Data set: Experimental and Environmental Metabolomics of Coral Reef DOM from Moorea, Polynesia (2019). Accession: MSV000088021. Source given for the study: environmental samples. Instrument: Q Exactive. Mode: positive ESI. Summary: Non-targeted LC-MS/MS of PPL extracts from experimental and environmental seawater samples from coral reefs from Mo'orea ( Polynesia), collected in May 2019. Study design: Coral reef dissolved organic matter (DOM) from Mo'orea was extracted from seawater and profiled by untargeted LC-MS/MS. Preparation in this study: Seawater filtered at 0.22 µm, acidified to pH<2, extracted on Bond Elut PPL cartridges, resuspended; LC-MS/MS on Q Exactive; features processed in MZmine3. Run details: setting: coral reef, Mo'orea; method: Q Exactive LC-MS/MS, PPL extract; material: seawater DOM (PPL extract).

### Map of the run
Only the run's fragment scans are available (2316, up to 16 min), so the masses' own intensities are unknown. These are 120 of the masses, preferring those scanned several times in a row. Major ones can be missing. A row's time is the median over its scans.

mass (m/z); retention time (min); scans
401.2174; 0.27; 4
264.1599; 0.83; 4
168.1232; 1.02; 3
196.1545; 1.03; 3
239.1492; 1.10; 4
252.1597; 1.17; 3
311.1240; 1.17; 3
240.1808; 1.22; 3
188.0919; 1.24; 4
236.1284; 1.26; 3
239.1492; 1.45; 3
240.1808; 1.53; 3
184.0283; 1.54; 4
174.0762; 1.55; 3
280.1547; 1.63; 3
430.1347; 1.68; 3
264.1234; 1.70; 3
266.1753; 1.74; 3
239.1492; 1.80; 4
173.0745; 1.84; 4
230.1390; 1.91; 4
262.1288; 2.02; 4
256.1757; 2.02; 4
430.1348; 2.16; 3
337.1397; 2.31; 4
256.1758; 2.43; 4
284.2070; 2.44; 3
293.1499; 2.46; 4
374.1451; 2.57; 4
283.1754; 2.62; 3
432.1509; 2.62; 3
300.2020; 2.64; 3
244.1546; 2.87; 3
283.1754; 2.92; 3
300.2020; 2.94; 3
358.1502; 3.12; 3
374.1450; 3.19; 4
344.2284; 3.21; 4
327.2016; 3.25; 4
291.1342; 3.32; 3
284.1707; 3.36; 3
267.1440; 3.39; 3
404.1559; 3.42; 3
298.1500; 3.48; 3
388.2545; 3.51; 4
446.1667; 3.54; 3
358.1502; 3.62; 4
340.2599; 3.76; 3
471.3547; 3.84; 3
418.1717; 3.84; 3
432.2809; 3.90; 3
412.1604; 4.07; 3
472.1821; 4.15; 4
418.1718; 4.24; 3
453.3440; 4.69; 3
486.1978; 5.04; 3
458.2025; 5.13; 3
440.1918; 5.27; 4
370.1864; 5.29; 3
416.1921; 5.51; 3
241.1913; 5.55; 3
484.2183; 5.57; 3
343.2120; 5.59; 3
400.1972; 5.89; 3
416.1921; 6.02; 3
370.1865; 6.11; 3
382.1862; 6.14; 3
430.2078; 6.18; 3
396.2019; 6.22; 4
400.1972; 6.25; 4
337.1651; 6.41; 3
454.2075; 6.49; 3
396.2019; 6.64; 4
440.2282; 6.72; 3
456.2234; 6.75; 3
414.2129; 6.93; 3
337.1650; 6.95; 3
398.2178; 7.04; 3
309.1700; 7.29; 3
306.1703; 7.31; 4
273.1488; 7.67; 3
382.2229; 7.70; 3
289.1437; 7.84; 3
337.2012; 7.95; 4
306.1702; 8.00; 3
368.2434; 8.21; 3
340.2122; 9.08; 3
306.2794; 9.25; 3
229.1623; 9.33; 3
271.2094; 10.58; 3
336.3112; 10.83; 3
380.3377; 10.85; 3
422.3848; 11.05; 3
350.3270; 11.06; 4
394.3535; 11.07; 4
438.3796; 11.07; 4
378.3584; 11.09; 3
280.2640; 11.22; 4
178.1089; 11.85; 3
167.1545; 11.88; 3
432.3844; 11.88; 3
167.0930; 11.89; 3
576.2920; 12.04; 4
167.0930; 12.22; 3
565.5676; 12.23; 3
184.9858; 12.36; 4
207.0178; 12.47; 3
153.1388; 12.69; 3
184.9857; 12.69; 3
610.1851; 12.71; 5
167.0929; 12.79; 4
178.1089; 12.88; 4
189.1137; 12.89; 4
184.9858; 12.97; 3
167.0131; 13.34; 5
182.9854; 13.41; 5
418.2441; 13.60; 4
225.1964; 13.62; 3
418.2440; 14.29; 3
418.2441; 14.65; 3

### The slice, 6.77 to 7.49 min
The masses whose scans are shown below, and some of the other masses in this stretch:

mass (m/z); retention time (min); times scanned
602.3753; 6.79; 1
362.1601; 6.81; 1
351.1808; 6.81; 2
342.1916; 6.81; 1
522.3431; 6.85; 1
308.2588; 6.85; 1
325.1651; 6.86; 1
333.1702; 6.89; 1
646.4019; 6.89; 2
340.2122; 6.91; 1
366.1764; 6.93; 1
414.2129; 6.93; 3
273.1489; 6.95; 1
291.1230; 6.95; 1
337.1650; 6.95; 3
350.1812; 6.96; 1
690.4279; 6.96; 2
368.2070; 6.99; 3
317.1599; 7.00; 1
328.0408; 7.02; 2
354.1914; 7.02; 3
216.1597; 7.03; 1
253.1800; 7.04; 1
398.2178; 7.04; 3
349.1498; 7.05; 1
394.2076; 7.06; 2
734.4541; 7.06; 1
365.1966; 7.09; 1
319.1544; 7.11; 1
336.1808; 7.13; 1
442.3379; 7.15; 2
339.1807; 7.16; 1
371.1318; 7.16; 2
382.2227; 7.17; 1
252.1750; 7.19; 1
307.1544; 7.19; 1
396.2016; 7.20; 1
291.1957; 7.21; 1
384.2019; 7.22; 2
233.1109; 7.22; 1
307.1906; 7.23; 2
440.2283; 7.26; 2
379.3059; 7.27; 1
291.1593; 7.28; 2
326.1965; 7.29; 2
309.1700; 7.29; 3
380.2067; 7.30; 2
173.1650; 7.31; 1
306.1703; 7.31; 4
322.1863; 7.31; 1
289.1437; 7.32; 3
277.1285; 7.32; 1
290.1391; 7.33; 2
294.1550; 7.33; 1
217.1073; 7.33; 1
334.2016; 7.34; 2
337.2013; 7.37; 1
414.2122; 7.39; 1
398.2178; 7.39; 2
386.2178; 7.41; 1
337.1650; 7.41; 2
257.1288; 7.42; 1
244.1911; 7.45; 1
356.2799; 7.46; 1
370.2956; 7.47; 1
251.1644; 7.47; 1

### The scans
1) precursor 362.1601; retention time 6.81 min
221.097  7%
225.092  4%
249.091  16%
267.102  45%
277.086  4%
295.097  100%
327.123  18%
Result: Composition C19H24NO6+; not identified further. Estimated probability 1.00.
Fragment ions: m/z 221.097 C16H13O+; m/z 225.092 C15H13O2+; m/z 249.091 C17H13O2+; m/z 267.102 C17H15O3+; m/z 277.086 C18H13O3+; m/z 295.097 C18H15O4+; m/z 327.123 C19H19O5+

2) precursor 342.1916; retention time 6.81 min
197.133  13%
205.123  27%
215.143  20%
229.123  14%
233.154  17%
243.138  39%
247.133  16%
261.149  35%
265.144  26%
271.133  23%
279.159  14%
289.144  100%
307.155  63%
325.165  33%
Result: Ion C17H28NO6+, likely [M+NH4]+ of C17H24O6; structure open. Estimated probability 0.96.
Fragment ions: m/z 197.133 C15H17+; m/z 205.123 C13H17O2+; m/z 215.143 C15H19O+; m/z 229.123 C15H17O2+; m/z 233.154 C15H21O2+; m/z 243.138 C16H19O2+; m/z 247.133 C15H19O3+; m/z 261.149 C16H21O3+; m/z 265.144 C15H21O4+; m/z 271.133 C17H19O3+; m/z 279.159 C16H23O4+; m/z 289.144 C17H21O4+; m/z 307.155 C17H23O5+; m/z 325.165 C17H25O6+

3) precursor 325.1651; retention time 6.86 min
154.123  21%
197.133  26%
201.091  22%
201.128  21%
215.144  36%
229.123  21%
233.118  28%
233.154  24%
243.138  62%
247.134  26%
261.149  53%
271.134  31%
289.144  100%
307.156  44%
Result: Elutes with scan 2, and together they fit one molecule, C17H24O6, as [M+NH4]+ there and [M+H]+ here. So this ion is probably C17H25O6+.
Fragment ions: m/z 197.133 C15H17+; m/z 201.128 C14H17O+; m/z 215.144 C15H19O+; m/z 229.123 C15H17O2+; m/z 233.118 C14H17O3+; m/z 233.154 C15H21O2+; m/z 243.138 C16H19O2+; m/z 247.134 C15H19O3+; m/z 261.149 C16H21O3+; m/z 271.134 C17H19O3+; m/z 289.144 C17H21O4+

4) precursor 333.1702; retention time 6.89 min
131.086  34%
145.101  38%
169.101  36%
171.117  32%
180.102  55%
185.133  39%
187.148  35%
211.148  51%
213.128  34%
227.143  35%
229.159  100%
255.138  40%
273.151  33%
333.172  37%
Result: Composition C19H25O5+; not identified further. Estimated probability 1.00.
Fragment ions: m/z 131.086 C10H11+; m/z 145.101 C11H13+; m/z 169.101 C13H13+; m/z 171.117 C13H15+; m/z 185.133 C14H17+; m/z 187.148 C14H19+; m/z 211.148 C16H19+; m/z 213.128 C15H17O+; m/z 227.143 C16H19O+; m/z 229.159 C16H21O+; m/z 255.138 C17H19O2+; m/z 333.172 C19H25O5+ (precursor)

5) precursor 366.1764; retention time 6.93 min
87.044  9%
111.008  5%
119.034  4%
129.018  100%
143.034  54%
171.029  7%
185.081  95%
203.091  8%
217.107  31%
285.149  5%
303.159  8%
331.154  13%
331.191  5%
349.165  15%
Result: Ion C15H28NO9+, likely [M+NH4]+ of C15H24O9; structure open. Estimated probability 0.98.
Fragment ions: m/z 87.044 C4H7O2+; m/z 111.008 C5H3O3+; m/z 119.034 C4H7O4+; m/z 129.018 C5H5O4+; m/z 143.034 C6H7O4+; m/z 171.029 C7H7O5+; m/z 185.081 C9H13O4+; m/z 203.091 C9H15O5+; m/z 217.107 C10H17O5+

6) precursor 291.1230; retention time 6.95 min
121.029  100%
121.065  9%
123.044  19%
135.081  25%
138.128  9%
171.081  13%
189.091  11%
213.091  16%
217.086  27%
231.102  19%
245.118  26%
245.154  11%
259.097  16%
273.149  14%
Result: Ion C16H19O5+, likely [M+H]+ of C16H18O5; structure open. Estimated probability 0.85.
Fragment ions: m/z 121.029 C7H5O2+; m/z 121.065 C8H9O+; m/z 123.044 C7H7O2+; m/z 135.081 C9H11O+; m/z 171.081 C12H11O+; m/z 189.091 C12H13O2+; m/z 213.091 C14H13O2+; m/z 217.086 C13H13O3+; m/z 231.102 C14H15O3+; m/z 245.118 C15H17O3+; m/z 259.097 C15H15O4+

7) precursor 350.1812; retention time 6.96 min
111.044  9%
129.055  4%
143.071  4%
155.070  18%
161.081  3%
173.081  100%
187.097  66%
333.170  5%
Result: Ion C15H28NO8+, likely [M+NH4]+ of C15H24O8; structure open. Estimated probability 0.99.
Fragment ions: m/z 111.044 C6H7O2+; m/z 155.070 C8H11O3+; m/z 173.081 C8H13O4+; m/z 187.097 C9H15O4+

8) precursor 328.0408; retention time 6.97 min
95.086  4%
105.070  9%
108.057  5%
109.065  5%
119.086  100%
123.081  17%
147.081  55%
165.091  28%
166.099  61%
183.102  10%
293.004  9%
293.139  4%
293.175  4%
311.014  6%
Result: Low-mass fragments fit 123.081 C8H11O+, 119.086 C9H11+, 109.065 C7H9O+, 105.070 C8H9+. Candidate ion formulas, none certain: C14H15ClNO4S+ 0.37. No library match.

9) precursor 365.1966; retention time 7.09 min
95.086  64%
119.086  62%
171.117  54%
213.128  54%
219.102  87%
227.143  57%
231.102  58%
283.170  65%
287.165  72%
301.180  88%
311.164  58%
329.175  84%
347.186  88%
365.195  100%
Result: Ion C20H29O6+, likely [M+H]+ of C20H28O6; structure open. Estimated probability 0.95.
Fragment ions: m/z 95.086 C7H11+; m/z 119.086 C9H11+; m/z 171.117 C13H15+; m/z 213.128 C15H17O+; m/z 219.102 C13H15O3+; m/z 227.143 C16H19O+; m/z 231.102 C14H15O3+; m/z 283.170 C19H23O2+; m/z 287.165 C18H23O3+; m/z 301.180 C19H25O3+; m/z 311.164 C20H23O3+; m/z 329.175 C20H25O4+; m/z 347.186 C20H27O5+; m/z 365.195 C20H29O6+ (precursor)

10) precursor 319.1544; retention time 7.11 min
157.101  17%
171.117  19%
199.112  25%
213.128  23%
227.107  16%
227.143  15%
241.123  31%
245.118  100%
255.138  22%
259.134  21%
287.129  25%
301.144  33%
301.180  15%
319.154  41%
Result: Composition C18H23O5+; not identified further. Possibly formed in the source. Estimated probability 1.00.
Fragment ions: m/z 157.101 C12H13+; m/z 171.117 C13H15+; m/z 199.112 C14H15O+; m/z 213.128 C15H17O+; m/z 227.107 C15H15O2+; m/z 227.143 C16H19O+; m/z 241.123 C16H17O2+; m/z 245.118 C15H17O3+; m/z 255.138 C17H19O2+; m/z 259.134 C16H19O3+; m/z 287.129 C17H19O4+; m/z 301.144 C18H21O4+; m/z 319.154 C18H23O5+ (precursor)

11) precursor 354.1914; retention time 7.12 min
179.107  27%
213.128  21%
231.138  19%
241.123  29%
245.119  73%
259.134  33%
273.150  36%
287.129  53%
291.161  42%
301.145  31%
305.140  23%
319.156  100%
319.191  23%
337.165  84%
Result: Ion C18H28NO6+, likely [M+NH4]+ of C18H24O6; structure open. Estimated probability 0.94.
Fragment ions: m/z 179.107 C11H15O2+; m/z 213.128 C15H17O+; m/z 231.138 C15H19O2+; m/z 241.123 C16H17O2+; m/z 259.134 C16H19O3+; m/z 291.161 C17H23O4+; m/z 337.165 C18H25O6+

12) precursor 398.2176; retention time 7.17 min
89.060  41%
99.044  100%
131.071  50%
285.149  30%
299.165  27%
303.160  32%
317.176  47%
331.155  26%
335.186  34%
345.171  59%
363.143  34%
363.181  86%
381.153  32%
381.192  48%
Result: Ion C20H32NO7+, likely [M+NH4]+ of C20H28O7; structure open. Estimated probability 0.97.
Fragment ions: m/z 89.060 C4H9O2+; m/z 99.044 C5H7O2+; m/z 131.071 C6H11O3+; m/z 285.149 C18H21O3+; m/z 299.165 C19H23O3+; m/z 303.160 C18H23O4+; m/z 317.176 C19H25O4+; m/z 331.155 C19H23O5+; m/z 335.186 C19H27O5+; m/z 345.171 C20H25O5+; m/z 363.181 C20H27O6+; m/z 381.192 C20H29O7+

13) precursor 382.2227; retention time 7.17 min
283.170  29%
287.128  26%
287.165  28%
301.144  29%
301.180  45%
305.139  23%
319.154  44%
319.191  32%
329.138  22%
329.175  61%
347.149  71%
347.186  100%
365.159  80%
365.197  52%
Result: Elutes with scan 9, and the two masses fit one molecule, C20H28O6, as [M+H]+ there and [M+NH4]+ here. The ion is then C20H32NO6+.
Fragment ions: m/z 283.170 C19H23O2+; m/z 287.128 C17H19O4+; m/z 287.165 C18H23O3+; m/z 301.144 C18H21O4+; m/z 301.180 C19H25O3+; m/z 305.139 C17H21O5+; m/z 319.154 C18H23O5+; m/z 319.191 C19H27O4+; m/z 329.175 C20H25O4+; m/z 347.186 C20H27O5+; m/z 365.197 C20H29O6+

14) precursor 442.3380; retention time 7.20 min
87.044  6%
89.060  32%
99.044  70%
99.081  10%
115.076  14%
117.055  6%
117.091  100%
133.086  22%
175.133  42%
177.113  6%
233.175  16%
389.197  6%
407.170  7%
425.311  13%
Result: [M+NH4]+ of C21H44O8; a weak lead is PPG (7), CC(O)COC(C)COC(C)COC(C)COC(C)COC(C)COC(C)CO or something close to it. Estimated probability 0.57.
Fragment ions: m/z 87.044 C4H7O2+; m/z 89.060 C4H9O2+; m/z 99.044 C5H7O2+; m/z 99.081 C6H11O+; m/z 115.076 C6H11O2+; m/z 117.055 C5H9O3+; m/z 117.091 C6H13O2+; m/z 133.086 C6H13O3+; m/z 175.133 C9H19O3+; m/z 177.113 C8H17O4+; m/z 233.175 C12H25O4+; m/z 425.311 C21H45O8+
Possible structures for C21H44O8 [M+NH4]+ (probability): PPG (7), CC(O)COC(C)COC(C)COC(C)COC(C)COC(C)COC(C)CO: 8%; OCCCOCCCOCCCOCCCOCCCOCCCOCCCO: 3%; none of these: 89%

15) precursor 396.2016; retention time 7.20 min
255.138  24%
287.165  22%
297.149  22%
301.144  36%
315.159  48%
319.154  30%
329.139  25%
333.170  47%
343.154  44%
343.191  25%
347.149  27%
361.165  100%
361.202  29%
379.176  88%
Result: Ion C20H30NO7+, likely [M+NH4]+ of C20H26O7; structure open. Estimated probability 0.96.
Fragment ions: m/z 255.138 C17H19O2+; m/z 287.165 C18H23O3+; m/z 297.149 C19H21O3+; m/z 301.144 C18H21O4+; m/z 315.159 C19H23O4+; m/z 319.154 C18H23O5+; m/z 329.139 C19H21O5+; m/z 333.170 C19H25O5+; m/z 343.154 C20H23O5+; m/z 347.149 C19H23O6+; m/z 361.165 C20H25O6+; m/z 379.176 C20H27O7+

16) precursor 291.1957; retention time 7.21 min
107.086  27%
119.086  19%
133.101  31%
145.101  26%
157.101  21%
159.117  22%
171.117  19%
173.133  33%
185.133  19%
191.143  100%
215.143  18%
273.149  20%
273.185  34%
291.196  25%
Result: Composition C18H27O3+; not identified further. Estimated probability 1.00.
Fragment ions: m/z 107.086 C8H11+; m/z 119.086 C9H11+; m/z 133.101 C10H13+; m/z 145.101 C11H13+; m/z 157.101 C12H13+; m/z 159.117 C12H15+; m/z 171.117 C13H15+; m/z 173.133 C13H17+; m/z 185.133 C14H17+; m/z 191.143 C13H19O+; m/z 215.143 C15H19O+; m/z 273.185 C18H25O2+; m/z 291.196 C18H27O3+ (precursor)

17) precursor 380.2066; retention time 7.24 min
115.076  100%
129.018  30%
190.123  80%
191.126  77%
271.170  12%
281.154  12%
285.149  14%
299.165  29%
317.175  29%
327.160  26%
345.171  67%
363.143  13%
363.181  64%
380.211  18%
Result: Composition C20H30NO6+; not identified further. Estimated probability 0.99.
Fragment ions: m/z 115.076 C6H11O2+; m/z 129.018 C5H5O4+; m/z 190.123 C12H16NO+; m/z 271.170 C18H23O2+; m/z 281.154 C19H21O2+; m/z 285.149 C18H21O3+; m/z 299.165 C19H23O3+; m/z 317.175 C19H25O4+; m/z 327.160 C20H23O4+; m/z 345.171 C20H25O5+; m/z 363.181 C20H27O6+; m/z 380.211 C20H30NO6+ (precursor)

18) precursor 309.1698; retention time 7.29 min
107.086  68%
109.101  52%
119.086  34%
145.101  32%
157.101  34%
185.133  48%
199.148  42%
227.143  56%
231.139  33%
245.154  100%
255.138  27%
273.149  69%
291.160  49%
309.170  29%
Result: Composition C17H25O5+; not identified further. Estimated probability 1.00.
Fragment ions: m/z 107.086 C8H11+; m/z 109.101 C8H13+; m/z 119.086 C9H11+; m/z 145.101 C11H13+; m/z 157.101 C12H13+; m/z 185.133 C14H17+; m/z 199.148 C15H19+; m/z 227.143 C16H19O+; m/z 231.139 C15H19O2+; m/z 245.154 C16H21O2+; m/z 255.138 C17H19O2+; m/z 273.149 C17H21O3+; m/z 291.160 C17H23O4+; m/z 309.170 C17H25O5+ (precursor)

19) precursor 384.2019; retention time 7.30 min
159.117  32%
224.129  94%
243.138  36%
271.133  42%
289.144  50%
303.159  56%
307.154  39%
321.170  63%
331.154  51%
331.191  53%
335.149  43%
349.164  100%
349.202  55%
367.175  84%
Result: Composition C19H30NO7+; not identified further. Estimated probability 1.00.
Fragment ions: m/z 159.117 C12H15+; m/z 224.129 C12H18NO3+; m/z 243.138 C16H19O2+; m/z 271.133 C17H19O3+; m/z 289.144 C17H21O4+; m/z 303.159 C18H23O4+; m/z 307.154 C17H23O5+; m/z 321.170 C18H25O5+; m/z 331.154 C19H23O5+; m/z 335.149 C18H23O6+; m/z 349.164 C19H25O6+; m/z 367.175 C19H27O7+

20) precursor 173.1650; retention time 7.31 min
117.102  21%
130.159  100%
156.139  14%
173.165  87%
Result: Ion C9H21N2O+, likely [M+H]+ of C9H20N2O; structure open. Estimated probability 0.99.
Fragment ions: m/z 117.102 C5H13N2O+; m/z 130.159 C8H20N+; m/z 156.139 C9H18NO+; m/z 173.165 C9H21N2O+ (precursor)
Possible structures for C9H20N2O [M+H]+ (probability): 1,1-dibutylurea, CCCCN(CCCC)C(N)=O: 46%; none of these: 54%

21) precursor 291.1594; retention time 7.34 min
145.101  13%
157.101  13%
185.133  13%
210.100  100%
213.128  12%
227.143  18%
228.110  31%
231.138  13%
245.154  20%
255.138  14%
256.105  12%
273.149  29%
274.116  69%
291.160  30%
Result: Ion formula probably C17H23O4+. Much of the strong signal is not assigned to this ion.

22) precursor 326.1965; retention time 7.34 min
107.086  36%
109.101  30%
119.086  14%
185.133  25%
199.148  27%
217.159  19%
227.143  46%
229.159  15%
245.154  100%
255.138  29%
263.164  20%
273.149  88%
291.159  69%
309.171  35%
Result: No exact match. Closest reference: a known compound, C=C1C(=O)OC2C1CCC(C)C1(CCC(=O)O1)C2(C)O ([M+NH4]+ 298.1649), shifted by +28.0313 (+C2H4). So [M+NH4]+ of C17H24O5. The scaffold is a hypothesis.
Fragment ions: m/z 119.086 C9H11+; m/z 185.133 C14H17+; m/z 199.148 C15H19+; m/z 217.159 C15H21O+; m/z 227.143 C16H19O+; m/z 229.159 C16H21O+; m/z 245.154 C16H21O2+; m/z 255.138 C17H19O2+; m/z 263.164 C16H23O3+; m/z 273.149 C17H21O3+; m/z 291.159 C17H23O4+; m/z 309.171 C17H25O5+

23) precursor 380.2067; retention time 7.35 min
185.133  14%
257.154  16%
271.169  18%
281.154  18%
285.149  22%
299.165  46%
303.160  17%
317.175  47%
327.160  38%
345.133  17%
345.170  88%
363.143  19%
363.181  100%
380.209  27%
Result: Ion C20H30NO6+, likely [M+NH4]+ of C20H26O6; structure open. Estimated probability 0.97.
Fragment ions: m/z 185.133 C14H17+; m/z 257.154 C17H21O2+; m/z 271.169 C18H23O2+; m/z 281.154 C19H21O2+; m/z 285.149 C18H21O3+; m/z 299.165 C19H23O3+; m/z 303.160 C18H23O4+; m/z 317.175 C19H25O4+; m/z 327.160 C20H23O4+; m/z 345.170 C20H25O5+; m/z 363.181 C20H27O6+; m/z 380.209 C20H30NO6+ (precursor)

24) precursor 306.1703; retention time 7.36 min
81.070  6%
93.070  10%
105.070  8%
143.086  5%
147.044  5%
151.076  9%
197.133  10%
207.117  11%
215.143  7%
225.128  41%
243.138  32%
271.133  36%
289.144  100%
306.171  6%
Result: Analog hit: 11a-Hydroxy-4,4,9-trimethyl-9-vinyl-1,2,3,4,9,10,11,11a-octahydrodibenzo[c,e]oxepine-5,7-dione | C=CC1(C)C=C2C(=O)OC(=O)C3=C(CCCC3(C)C)C2(O)CC1 | [M+NH4]+ | delta -28.0313 | -C2H4. Ion C17H24NO4+, neutral C17H20O4. The formula is firmer than the structure.
Fragment ions: m/z 93.070 C7H9+; m/z 105.070 C8H9+; m/z 143.086 C11H11+; m/z 197.133 C15H17+; m/z 207.117 C16H15+; m/z 225.128 C16H17O+; m/z 243.138 C16H19O2+; m/z 271.133 C17H19O3+; m/z 289.144 C17H21O4+; m/z 306.171 C17H24NO4+ (precursor)

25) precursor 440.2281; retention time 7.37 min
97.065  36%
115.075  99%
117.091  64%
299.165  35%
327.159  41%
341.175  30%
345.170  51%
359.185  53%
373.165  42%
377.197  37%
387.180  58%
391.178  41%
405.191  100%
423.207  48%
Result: Ion C22H34NO8+, likely [M+NH4]+ of C22H30O8; structure open. Estimated probability 0.98.
Fragment ions: m/z 97.065 C6H9O+; m/z 115.075 C6H11O2+; m/z 117.091 C6H13O2+; m/z 299.165 C19H23O3+; m/z 327.159 C20H23O4+; m/z 341.175 C21H25O4+; m/z 345.170 C20H25O5+; m/z 359.185 C21H27O5+; m/z 373.165 C21H25O6+; m/z 377.197 C21H29O6+; m/z 387.180 C22H27O6+; m/z 405.191 C22H29O7+

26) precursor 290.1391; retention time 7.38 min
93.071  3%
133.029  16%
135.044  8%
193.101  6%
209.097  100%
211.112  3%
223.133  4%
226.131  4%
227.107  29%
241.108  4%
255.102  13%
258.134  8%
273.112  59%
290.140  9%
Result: Ion C16H20NO4+, likely [M+NH4]+ of C16H16O4; structure open. Estimated probability 0.88.
Fragment ions: m/z 133.029 C8H5O2+; m/z 135.044 C8H7O2+; m/z 193.101 C15H13+; m/z 209.097 C15H13O+; m/z 223.133 C13H19O3+; m/z 227.107 C15H15O2+; m/z 255.102 C16H15O3+; m/z 273.112 C16H17O4+; m/z 290.140 C16H20NO4+ (precursor)

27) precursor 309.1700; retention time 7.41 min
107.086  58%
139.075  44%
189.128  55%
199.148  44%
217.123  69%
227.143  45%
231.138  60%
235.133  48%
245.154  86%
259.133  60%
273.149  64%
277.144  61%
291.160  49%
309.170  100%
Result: Appears at about the same time as scan 22, and together they fit one molecule, C17H24O5, as [M+NH4]+ there and [M+H]+ here. That would make the ion C17H25O5+.
Fragment ions: m/z 107.086 C8H11+; m/z 139.075 C8H11O2+; m/z 189.128 C13H17O+; m/z 199.148 C15H19+; m/z 217.123 C14H17O2+; m/z 227.143 C16H19O+; m/z 231.138 C15H19O2+; m/z 235.133 C14H19O3+; m/z 245.154 C16H21O2+; m/z 259.133 C16H19O3+; m/z 273.149 C17H21O3+; m/z 277.144 C16H21O4+; m/z 291.160 C17H23O4+; m/z 309.170 C17H25O5+ (precursor)

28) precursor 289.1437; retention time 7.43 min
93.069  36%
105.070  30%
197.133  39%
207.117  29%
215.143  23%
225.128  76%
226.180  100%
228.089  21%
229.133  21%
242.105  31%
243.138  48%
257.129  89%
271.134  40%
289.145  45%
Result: Comes out with scan 24, and together they fit one molecule, C17H20O4, as [M+NH4]+ there and [M+H]+ here. The ion is then C17H21O4+.
Fragment ions: m/z 105.070 C8H9+; m/z 197.133 C15H17+; m/z 207.117 C16H15+; m/z 215.143 C15H19O+; m/z 225.128 C16H17O+; m/z 243.138 C16H19O2+; m/z 271.134 C17H19O3+; m/z 289.145 C17H21O4+ (precursor)

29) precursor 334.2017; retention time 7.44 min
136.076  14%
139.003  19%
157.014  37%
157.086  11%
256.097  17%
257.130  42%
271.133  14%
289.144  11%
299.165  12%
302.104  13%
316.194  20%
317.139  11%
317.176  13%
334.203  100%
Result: Ion formula probably C19H28NO4+. Estimated probability 0.88.
Fragment ions: m/z 157.086 C8H13O3+; m/z 271.133 C17H19O3+; m/z 289.144 C17H21O4+; m/z 299.165 C19H23O3+; m/z 317.176 C19H25O4+; m/z 334.203 C19H28NO4+ (precursor)

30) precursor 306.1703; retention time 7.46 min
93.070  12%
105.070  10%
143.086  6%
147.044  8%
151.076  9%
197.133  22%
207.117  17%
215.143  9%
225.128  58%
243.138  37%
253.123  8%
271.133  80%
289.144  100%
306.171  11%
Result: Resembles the [M+NH4]+ spectrum of 11a-Hydroxy-4,4,9-trimethyl-9-vinyl-1,2,3,4,9,10,11,11a-octahydrodibenzo[c,e]oxepine-5,7-dione (C=CC1(C)C=C2C(=O)OC(=O)C3=C(CCCC3(C)C)C2(O)CC1, m/z 334.2013); the precursor differs by -C2H4. Likely C17H20O4, observed as [M+NH4]+. The link is tentative.
Fragment ions: m/z 93.070 C7H9+; m/z 105.070 C8H9+; m/z 143.086 C11H11+; m/z 197.133 C15H17+; m/z 207.117 C16H15+; m/z 225.128 C16H17O+; m/z 243.138 C16H19O2+; m/z 253.123 C17H17O2+; m/z 271.133 C17H19O3+; m/z 289.144 C17H21O4+; m/z 306.171 C17H24NO4+ (precursor)

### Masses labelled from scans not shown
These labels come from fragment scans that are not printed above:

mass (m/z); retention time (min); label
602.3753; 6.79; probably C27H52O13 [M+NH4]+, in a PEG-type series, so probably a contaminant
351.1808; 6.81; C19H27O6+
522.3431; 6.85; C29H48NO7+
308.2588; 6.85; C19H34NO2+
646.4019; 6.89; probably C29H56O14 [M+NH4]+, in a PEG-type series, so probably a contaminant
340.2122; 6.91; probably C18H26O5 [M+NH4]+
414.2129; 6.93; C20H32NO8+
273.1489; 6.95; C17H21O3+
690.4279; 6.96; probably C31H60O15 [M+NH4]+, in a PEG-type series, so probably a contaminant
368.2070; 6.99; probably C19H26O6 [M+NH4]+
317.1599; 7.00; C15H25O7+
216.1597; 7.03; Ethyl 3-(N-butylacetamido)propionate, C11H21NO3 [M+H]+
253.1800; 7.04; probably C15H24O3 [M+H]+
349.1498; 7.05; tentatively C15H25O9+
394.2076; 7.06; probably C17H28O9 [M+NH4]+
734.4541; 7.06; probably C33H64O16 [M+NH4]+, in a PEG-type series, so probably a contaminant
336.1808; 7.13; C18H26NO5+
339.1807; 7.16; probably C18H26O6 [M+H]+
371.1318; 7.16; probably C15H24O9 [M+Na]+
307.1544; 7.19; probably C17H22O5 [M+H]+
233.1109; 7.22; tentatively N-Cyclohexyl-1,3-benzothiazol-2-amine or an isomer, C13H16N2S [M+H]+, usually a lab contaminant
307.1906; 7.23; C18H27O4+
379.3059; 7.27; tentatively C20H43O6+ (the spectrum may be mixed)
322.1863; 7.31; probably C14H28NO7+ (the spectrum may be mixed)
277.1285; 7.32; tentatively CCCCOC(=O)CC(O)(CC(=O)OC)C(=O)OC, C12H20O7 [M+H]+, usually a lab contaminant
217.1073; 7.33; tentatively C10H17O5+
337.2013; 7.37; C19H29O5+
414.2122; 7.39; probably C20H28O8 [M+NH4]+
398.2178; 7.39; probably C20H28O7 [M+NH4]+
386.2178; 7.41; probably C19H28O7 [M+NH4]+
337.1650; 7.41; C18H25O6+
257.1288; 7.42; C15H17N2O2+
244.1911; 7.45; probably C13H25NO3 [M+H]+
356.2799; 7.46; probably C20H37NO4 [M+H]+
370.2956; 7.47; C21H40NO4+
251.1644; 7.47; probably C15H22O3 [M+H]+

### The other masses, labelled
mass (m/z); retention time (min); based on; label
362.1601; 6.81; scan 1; C19H24NO6+
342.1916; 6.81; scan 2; probably C17H24O6 [M+NH4]+
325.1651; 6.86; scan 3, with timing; probably [M+H]+ of the molecule that gives 342.1916 (C17H24O6)
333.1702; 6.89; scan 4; C19H25O5+
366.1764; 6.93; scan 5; probably C15H24O9 [M+NH4]+
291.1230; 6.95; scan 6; probably C16H18O5 [M+H]+
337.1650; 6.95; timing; probably [M+H]+ of the molecule that gives 354.1914 (C18H24O6)
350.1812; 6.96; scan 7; probably C15H24O8 [M+NH4]+
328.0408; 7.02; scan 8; not assigned
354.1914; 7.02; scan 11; probably C18H24O6 [M+NH4]+
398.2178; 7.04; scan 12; probably C20H28O7 [M+NH4]+
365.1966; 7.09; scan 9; probably C20H28O6 [M+H]+
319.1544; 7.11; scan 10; C18H23O5+
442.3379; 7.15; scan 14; tentatively PPG (7) or an isomer, C21H44O8 [M+NH4]+, usually a lab contaminant
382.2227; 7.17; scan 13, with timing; probably [M+NH4]+ of the molecule that gives 365.1966 (C20H28O6)
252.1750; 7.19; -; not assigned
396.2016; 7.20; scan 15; probably C20H26O7 [M+NH4]+
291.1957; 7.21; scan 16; C18H27O3+
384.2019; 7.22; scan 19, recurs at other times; C19H30NO7+ (perhaps background, or a peak's tail)
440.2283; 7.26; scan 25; probably C22H30O8 [M+NH4]+
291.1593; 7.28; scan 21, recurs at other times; tentatively C17H23O4+ (the spectrum may be mixed) (perhaps background, or a peak's tail)
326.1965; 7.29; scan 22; probably C17H24O5 [M+NH4]+
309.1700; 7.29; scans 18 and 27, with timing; probably [M+H]+ of the molecule that gives 326.1965 (C17H24O5)
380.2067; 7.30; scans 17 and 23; probably C20H26O6 [M+NH4]+
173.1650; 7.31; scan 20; probably C9H20N2O [M+H]+
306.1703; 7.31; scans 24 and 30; probably C17H20O4 [M+NH4]+
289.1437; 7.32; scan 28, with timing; probably [M+H]+ of the molecule that gives 306.1703 (C17H20O4)
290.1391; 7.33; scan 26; probably C16H16O4 [M+NH4]+
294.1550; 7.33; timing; probably [M+NH4]+ of the molecule that gives 277.1285 (tentatively CCCCOC(=O)CC(O)(CC(=O)OC)C(=O)OC), usually a lab contaminant
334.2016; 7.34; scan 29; tentatively C19H28NO4+

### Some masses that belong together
- At 6.81 min, 2 masses probably come from one molecule, C17H24O6: 342.1916 [M+NH4]+ and 325.1651 [M+H]+.
- At 7.02 min, 2 masses probably come from one molecule, C18H24O6: 354.1914 [M+NH4]+ and 337.1650 [M+H]+.
- At 7.09 min, 2 masses probably come from one molecule, C20H28O6: 365.1966 [M+H]+ and 382.2227 [M+NH4]+.
- At 7.29 min, 2 masses probably come from one molecule, C17H24O5: 326.1965 [M+NH4]+ and 309.1700 [M+H]+.
- At 7.31 min, 2 masses probably come from one molecule, C17H20O4: 306.1703 [M+NH4]+ and 289.1437 [M+H]+.
- At 7.32 min, 2 masses probably come from one molecule, tentatively CCCCOC(=O)CC(O)(CC(=O)OC)C(=O)OC (C12H20O7), usually a lab contaminant: 277.1285 [M+H]+ and 294.1550 [M+NH4]+.